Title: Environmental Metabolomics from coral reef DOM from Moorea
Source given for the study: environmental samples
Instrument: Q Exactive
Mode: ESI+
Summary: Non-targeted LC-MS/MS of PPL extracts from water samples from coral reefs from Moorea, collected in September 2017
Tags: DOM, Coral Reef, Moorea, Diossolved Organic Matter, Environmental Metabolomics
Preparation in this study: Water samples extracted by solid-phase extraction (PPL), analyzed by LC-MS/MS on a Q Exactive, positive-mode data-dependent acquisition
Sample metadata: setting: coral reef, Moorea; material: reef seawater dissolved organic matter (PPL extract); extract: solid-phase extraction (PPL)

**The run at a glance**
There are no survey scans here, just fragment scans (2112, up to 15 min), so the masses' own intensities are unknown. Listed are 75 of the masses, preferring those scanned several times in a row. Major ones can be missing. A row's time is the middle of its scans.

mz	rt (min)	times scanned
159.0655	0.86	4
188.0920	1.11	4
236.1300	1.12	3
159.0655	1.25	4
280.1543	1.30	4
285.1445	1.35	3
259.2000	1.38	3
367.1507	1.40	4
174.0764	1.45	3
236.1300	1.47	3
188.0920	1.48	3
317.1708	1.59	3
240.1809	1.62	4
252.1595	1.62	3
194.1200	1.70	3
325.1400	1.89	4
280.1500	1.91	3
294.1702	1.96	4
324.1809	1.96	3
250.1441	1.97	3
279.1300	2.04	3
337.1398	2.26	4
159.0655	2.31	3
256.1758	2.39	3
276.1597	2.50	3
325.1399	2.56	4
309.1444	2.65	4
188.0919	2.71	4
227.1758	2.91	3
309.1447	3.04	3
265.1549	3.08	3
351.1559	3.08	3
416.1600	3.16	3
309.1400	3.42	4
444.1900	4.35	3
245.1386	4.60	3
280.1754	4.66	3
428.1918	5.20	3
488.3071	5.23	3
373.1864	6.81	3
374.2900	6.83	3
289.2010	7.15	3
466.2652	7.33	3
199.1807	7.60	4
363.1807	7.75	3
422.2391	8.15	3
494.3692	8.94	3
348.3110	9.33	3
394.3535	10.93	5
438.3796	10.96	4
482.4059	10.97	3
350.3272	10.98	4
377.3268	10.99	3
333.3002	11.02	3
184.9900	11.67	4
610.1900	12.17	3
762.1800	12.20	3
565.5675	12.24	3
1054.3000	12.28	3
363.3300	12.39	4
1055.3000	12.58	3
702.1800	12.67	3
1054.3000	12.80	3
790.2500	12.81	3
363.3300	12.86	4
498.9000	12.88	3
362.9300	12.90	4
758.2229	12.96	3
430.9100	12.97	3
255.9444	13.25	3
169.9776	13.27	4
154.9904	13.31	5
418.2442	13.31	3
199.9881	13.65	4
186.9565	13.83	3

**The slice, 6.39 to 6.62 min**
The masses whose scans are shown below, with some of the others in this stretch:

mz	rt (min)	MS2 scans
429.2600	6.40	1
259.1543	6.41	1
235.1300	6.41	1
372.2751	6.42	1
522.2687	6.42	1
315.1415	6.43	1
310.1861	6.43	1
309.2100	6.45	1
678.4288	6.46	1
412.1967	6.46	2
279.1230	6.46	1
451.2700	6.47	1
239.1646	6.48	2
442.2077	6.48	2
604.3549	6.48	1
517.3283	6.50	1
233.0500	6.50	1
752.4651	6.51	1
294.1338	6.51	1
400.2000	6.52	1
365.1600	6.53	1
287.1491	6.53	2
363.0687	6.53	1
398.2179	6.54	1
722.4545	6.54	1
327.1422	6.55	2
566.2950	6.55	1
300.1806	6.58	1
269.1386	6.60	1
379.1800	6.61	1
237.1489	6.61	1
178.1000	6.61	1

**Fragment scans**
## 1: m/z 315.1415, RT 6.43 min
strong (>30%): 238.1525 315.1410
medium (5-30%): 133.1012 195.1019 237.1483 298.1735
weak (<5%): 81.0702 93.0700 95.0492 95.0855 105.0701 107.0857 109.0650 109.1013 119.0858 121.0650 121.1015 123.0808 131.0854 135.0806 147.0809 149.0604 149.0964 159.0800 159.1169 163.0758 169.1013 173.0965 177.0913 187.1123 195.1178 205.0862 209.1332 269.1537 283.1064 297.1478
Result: C13H24NaO7+; most likely C13H24O7 as [M+Na]+. No structure assigned. This ion alone may not settle the call.
Fragment ions: 81.0702 C6H9+; 93.0700 C7H9+; 95.0492 C6H7O+; 95.0855 C7H11+; 105.0701 C8H9+; 107.0857 C8H11+; 109.0650 C7H9O+; 109.1013 C8H13+; 119.0858 C9H11+; 121.0650 C8H9O+; 121.1015 C9H13+; 123.0808 C8H11O+; 131.0854 C10H11+; 133.1012 C10H13+; 135.0806 C9H11O+; 147.0809 C10H11O+; 149.0604 C9H9O2+; 149.0964 C10H13O+; 159.0800 C11H11O+; 159.1169 C12H15+; 163.0758 C10H11O2+; 169.1013 C13H13+; 173.0965 C12H13O+; 177.0913 C11H13O2+; 195.1019 C11H15O3+; 205.0862 C12H13O3+; 315.1410 C13H24NaO7+ (precursor)

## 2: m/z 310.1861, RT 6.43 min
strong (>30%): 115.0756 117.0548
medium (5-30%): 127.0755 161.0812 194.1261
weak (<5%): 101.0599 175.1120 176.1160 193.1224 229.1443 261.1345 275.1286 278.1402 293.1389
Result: Appears at about the same time as scan 1, and the two masses fit one molecule, C13H24O7, as [M+Na]+ there and [M+NH4]+ here. So this ion is probably C13H28NO7+.
Fragment ions: 115.0756 C6H11O2+; 117.0548 C5H9O3+; 127.0755 C7H11O2+; 161.0812 C7H13O4+

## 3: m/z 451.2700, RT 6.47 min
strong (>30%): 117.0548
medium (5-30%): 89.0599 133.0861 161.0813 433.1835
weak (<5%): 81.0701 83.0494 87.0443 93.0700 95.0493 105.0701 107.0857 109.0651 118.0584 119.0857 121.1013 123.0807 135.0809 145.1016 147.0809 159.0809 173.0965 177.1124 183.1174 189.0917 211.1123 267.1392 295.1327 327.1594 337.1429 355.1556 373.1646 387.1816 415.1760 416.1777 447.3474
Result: Best ion formula, uncertain: C25H39O7+. This scan alone may not settle the call.
Fragment ions: 117.0548 C5H9O3+; 161.0813 C7H13O4+

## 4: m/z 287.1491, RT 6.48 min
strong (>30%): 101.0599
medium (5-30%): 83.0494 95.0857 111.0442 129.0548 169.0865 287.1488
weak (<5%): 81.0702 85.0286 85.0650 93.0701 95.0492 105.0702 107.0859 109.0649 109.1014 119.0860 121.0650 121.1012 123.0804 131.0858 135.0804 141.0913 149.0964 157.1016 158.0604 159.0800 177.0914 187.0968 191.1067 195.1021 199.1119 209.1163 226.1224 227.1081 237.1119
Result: Best ion formula, uncertain: C14H23O6+.
Fragment ions: 83.0494 C5H7O+; 95.0857 C7H11+; 101.0599 C5H9O2+; 111.0442 C6H7O2+; 129.0548 C6H9O3+; 169.0865 C9H13O3+; 177.0914 C11H13O2+; 287.1488 C14H23O6+ (precursor)

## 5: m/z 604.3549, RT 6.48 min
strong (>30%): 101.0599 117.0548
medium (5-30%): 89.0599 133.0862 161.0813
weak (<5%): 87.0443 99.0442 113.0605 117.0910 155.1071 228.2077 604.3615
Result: C26H54NO14+; most likely C26H50O14 as [M+NH4]+. No structure assigned.
Chance of each structure for C26H50O14 [M+NH4]+: COC(=O)CCOCCOCCOCCOCCOCCOCCOCCOCCOCCOCCC(=O)OC 12%; CCOC(=O)CCOCCOCCOCCOCCOCCOCCOCCOCCOCCOCC(=O)OC 9%; COC(=O)COCCOCCOCCOCCOCCOCCOCCOCCOCCOCCOCC1CO1 (in silico) 3%; other 76%
Fragment ions: 89.0599 C4H9O2+; 99.0442 C5H7O2+; 101.0599 C5H9O2+; 117.0548 C5H9O3+; 133.0862 C6H13O3+; 161.0813 C7H13O4+; 604.3615 C26H54NO14+ (precursor)

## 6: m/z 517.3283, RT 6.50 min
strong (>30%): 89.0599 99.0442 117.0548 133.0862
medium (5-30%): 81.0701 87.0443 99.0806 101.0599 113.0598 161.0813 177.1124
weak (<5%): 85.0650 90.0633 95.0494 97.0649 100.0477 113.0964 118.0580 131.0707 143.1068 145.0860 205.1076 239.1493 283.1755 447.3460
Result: Fragments with one fitting formula: 161.0813 C7H13O4+, 133.0862 C6H13O3+, 117.0548 C5H9O3+, 113.0598 C6H9O2+, 101.0599 C5H9O2+, 99.0806 C6H11O+, 99.0442 C5H7O2+, 89.0599 C4H9O2+, 87.0443 C4H7O2+, 81.0701 C6H9+. Often a marker: 133.0862 (polyethylene glycol unit), 89.0599 (polyethylene glycol unit); isomers are possible.

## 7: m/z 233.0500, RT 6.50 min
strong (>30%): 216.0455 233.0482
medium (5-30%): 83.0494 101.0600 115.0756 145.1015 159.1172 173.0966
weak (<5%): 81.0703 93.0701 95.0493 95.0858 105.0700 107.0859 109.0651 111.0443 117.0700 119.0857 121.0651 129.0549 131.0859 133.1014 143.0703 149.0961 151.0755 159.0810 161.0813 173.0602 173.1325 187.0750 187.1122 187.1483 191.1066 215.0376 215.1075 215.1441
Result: C12H10ClN2O+; most likely C12H9ClN2O as [M+H]+. No structure assigned.
Fragment ions: 83.0494 C5H7O+; 105.0700 C8H9+; 216.0455 C12H9ClN2+•; 233.0482 C12H10ClN2O+ (precursor)

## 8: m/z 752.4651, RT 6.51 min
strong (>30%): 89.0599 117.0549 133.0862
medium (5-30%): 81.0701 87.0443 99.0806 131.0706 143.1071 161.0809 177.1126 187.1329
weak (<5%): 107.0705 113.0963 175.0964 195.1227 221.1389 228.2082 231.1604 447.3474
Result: Best ion formula, uncertain: C33H70NO17+.
Fragment ions: 81.0701 C6H9+; 87.0443 C4H7O2+; 89.0599 C4H9O2+; 99.0806 C6H11O+; 113.0963 C7H13O+; 117.0549 C5H9O3+; 131.0706 C6H11O3+; 133.0862 C6H13O3+; 143.1071 C8H15O2+; 161.0809 C7H13O4+; 177.1126 C8H17O4+; 187.1329 C10H19O3+; 231.1604 C12H23O4+

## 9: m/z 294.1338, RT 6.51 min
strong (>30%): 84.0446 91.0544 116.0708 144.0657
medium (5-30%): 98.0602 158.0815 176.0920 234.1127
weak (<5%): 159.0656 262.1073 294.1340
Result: Composition C15H20NO5+; not identified further. Class: Carboxylic acids and derivatives.
Fragment ions: 84.0446 C4H6NO+; 91.0544 C7H7+; 98.0602 C5H8NO+; 116.0708 C5H10NO2+; 144.0657 C6H10NO3+; 158.0815 C7H12NO3+; 176.0920 C7H14NO4+; 234.1127 C13H16NO3+ loss of C2H4O2; 262.1073 C14H16NO4+ loss of CH4O; 294.1340 C15H20NO5+ (precursor)

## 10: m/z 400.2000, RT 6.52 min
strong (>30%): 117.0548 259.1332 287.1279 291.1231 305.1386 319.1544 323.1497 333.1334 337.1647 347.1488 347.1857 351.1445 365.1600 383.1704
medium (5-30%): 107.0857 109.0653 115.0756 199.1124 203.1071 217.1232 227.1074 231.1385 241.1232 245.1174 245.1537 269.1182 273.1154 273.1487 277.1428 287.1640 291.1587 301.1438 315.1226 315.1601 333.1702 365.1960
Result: Fragments with one fitting formula: 117.0548 C5H9O3+, 115.0756 C6H11O2+, 109.0653 C7H9O+, 107.0857 C8H11+.

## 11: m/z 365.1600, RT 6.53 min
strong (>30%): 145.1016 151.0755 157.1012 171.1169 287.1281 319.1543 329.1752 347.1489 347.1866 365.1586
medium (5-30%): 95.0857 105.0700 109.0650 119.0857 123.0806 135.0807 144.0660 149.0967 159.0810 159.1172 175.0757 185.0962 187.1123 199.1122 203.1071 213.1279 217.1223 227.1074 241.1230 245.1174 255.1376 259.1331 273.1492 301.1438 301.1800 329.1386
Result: C19H25O7+; most likely C19H24O7 as [M+H]+. No structure assigned.
Fragment ions: 95.0857 C7H11+; 105.0700 C8H9+; 109.0650 C7H9O+; 119.0857 C9H11+; 123.0806 C8H11O+; 135.0807 C9H11O+; 145.1016 C11H13+; 149.0967 C10H13O+; 151.0755 C9H11O2+; 157.1012 C12H13+; 159.0810 C11H11O+; 159.1172 C12H15+; 171.1169 C13H15+; 175.0757 C11H11O2+; 185.0962 C13H13O+; 187.1123 C13H15O+; 199.1122 C14H15O+; 203.1071 C13H15O2+; 213.1279 C15H17O+; 217.1223 C14H17O2+; 227.1074 C15H15O2+; 241.1230 C16H17O2+; 245.1174 C15H17O3+; 255.1376 C17H19O2+; 259.1331 C16H19O3+; 273.1492 C17H21O3+ loss of C2H4O4; 287.1281 C17H19O4+ loss of C2H6O3; 301.1438 C18H21O4+ loss of CH2O2 + H2O; 319.1543 C18H23O5+ loss of CH2O2; 329.1386 C19H21O5+ loss of 2 H2O; 347.1489 C19H23O6+ loss of H2O; 365.1586 C19H25O7+ (precursor)

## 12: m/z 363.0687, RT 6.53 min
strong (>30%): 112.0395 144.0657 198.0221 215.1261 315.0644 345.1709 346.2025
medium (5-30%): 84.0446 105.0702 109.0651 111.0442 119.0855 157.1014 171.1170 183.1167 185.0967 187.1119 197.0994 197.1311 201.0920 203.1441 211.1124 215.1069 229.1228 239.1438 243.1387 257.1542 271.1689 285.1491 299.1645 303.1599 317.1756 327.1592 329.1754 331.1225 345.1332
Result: Best ion formula, uncertain: C13H19N2O6S2+. This scan alone may not settle the call.

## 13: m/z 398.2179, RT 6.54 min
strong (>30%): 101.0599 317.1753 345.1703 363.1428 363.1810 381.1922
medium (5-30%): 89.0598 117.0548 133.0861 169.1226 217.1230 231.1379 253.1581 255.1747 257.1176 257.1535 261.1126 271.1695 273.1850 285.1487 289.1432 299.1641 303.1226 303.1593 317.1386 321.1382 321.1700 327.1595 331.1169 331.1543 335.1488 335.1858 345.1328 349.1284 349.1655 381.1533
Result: C20H32NO7+; most likely C20H28O7 as [M+NH4]+. No structure assigned.
Fragment ions: 89.0598 C4H9O2+; 101.0599 C5H9O2+; 117.0548 C5H9O3+; 133.0861 C6H13O3+; 169.1226 C10H17O2+; 217.1230 C14H17O2+; 231.1379 C15H19O2+; 253.1581 C18H21O+; 255.1747 C18H23O+; 257.1535 C17H21O2+; 271.1695 C18H23O2+; 273.1850 C18H25O2+; 285.1487 C18H21O3+; 289.1432 C17H21O4+; 299.1641 C19H23O3+; 303.1226 C17H19O5+; 303.1593 C18H23O4+; 317.1386 C18H21O5+; 317.1753 C19H25O4+; 321.1700 C18H25O5+ loss of C2H7NO2; 327.1595 C20H23O4+; 331.1543 C19H23O5+; 335.1488 C18H23O6+; 335.1858 C19H27O5+ loss of CH5NO2; 345.1703 C20H25O5+ loss of 2 H2O + NH3; 349.1655 C19H25O6+; 363.1810 C20H27O6+ loss of H2O + NH3; 381.1922 C20H29O7+ loss of NH3

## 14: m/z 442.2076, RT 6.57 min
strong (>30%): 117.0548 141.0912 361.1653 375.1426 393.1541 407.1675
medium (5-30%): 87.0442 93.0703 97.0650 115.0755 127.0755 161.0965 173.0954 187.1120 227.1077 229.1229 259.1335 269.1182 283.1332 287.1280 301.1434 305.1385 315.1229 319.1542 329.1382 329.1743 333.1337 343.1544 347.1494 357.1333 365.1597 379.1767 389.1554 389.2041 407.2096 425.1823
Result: C21H32NO9+; most likely C21H28O9 as [M+NH4]+. No structure assigned.
Fragment ions: 87.0442 C4H7O2+; 93.0703 C7H9+; 97.0650 C6H9O+; 115.0755 C6H11O2+; 117.0548 C5H9O3+; 127.0755 C7H11O2+; 141.0912 C8H13O2+; 161.0965 C11H13O+; 173.0954 C12H13O+; 187.1120 C13H15O+; 227.1077 C15H15O2+; 229.1229 C15H17O2+; 259.1335 C16H19O3+; 283.1332 C18H19O3+; 301.1434 C18H21O4+; 305.1385 C17H21O5+; 315.1229 C18H19O5+; 319.1542 C18H23O5+; 329.1382 C19H21O5+; 329.1743 C20H25O4+; 333.1337 C18H21O6+; 343.1544 C20H23O5+; 347.1494 C19H23O6+; 357.1333 C20H21O6+; 361.1653 C20H25O6+; 365.1597 C19H25O7+ loss of C2H7NO2; 379.1767 C20H27O7+ loss of CH5NO2; 389.2041 C18H31NO8+•; 393.1541 C20H25O8+; 425.1823 C21H29O9+ loss of NH3

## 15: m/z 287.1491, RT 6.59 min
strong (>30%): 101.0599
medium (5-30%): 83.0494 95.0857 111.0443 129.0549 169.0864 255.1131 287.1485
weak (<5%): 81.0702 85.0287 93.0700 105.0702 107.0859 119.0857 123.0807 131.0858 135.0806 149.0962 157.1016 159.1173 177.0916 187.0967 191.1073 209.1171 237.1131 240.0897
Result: C14H23O6+; most likely C14H22O6 as [M+H]+. No structure assigned.
Fragment ions: 83.0494 C5H7O+; 95.0857 C7H11+; 101.0599 C5H9O2+; 111.0443 C6H7O2+; 129.0549 C6H9O3+; 169.0864 C9H13O3+; 287.1485 C14H23O6+ (precursor)

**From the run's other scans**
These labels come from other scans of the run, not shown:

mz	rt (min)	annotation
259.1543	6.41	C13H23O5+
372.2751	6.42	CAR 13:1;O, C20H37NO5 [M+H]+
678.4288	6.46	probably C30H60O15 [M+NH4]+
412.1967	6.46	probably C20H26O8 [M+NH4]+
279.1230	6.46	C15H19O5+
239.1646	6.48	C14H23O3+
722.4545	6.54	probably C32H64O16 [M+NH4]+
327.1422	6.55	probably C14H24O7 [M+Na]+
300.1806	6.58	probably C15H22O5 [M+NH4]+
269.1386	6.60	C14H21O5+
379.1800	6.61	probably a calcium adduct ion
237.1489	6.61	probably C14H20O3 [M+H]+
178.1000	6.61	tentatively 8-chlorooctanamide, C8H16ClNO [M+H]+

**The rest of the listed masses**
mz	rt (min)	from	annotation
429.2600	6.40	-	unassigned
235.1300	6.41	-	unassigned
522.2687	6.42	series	probably an ethoxylated polymer, one of a series with steps of C2H4O
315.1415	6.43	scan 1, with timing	probably [M+Na]+ of the molecule that gives 310.1861 (C13H24O7)
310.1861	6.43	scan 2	probably C13H24O7 [M+NH4]+
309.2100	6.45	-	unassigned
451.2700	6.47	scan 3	tentatively C25H39O7+
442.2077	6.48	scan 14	probably C21H28O9 [M+NH4]+
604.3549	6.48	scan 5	probably C26H50O14 [M+NH4]+
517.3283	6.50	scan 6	unassigned
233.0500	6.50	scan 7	probably C12H9ClN2O [M+H]+
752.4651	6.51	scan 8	tentatively C33H70NO17+, in a PEG-type series, so probably a contaminant
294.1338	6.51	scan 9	C15H20NO5+
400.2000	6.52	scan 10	unassigned
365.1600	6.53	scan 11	probably C19H24O7 [M+H]+
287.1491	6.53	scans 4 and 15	probably C14H22O6 [M+H]+
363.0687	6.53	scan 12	tentatively C13H19N2O6S2+
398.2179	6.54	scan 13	probably C20H28O7 [M+NH4]+
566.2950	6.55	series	probably an ethoxylated polymer, one of a series with steps of C2H4O

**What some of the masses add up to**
- At 6.43 min, 2 masses probably come from one molecule, C13H24O7: 310.1861 [M+NH4]+ and 315.1415 [M+Na]+.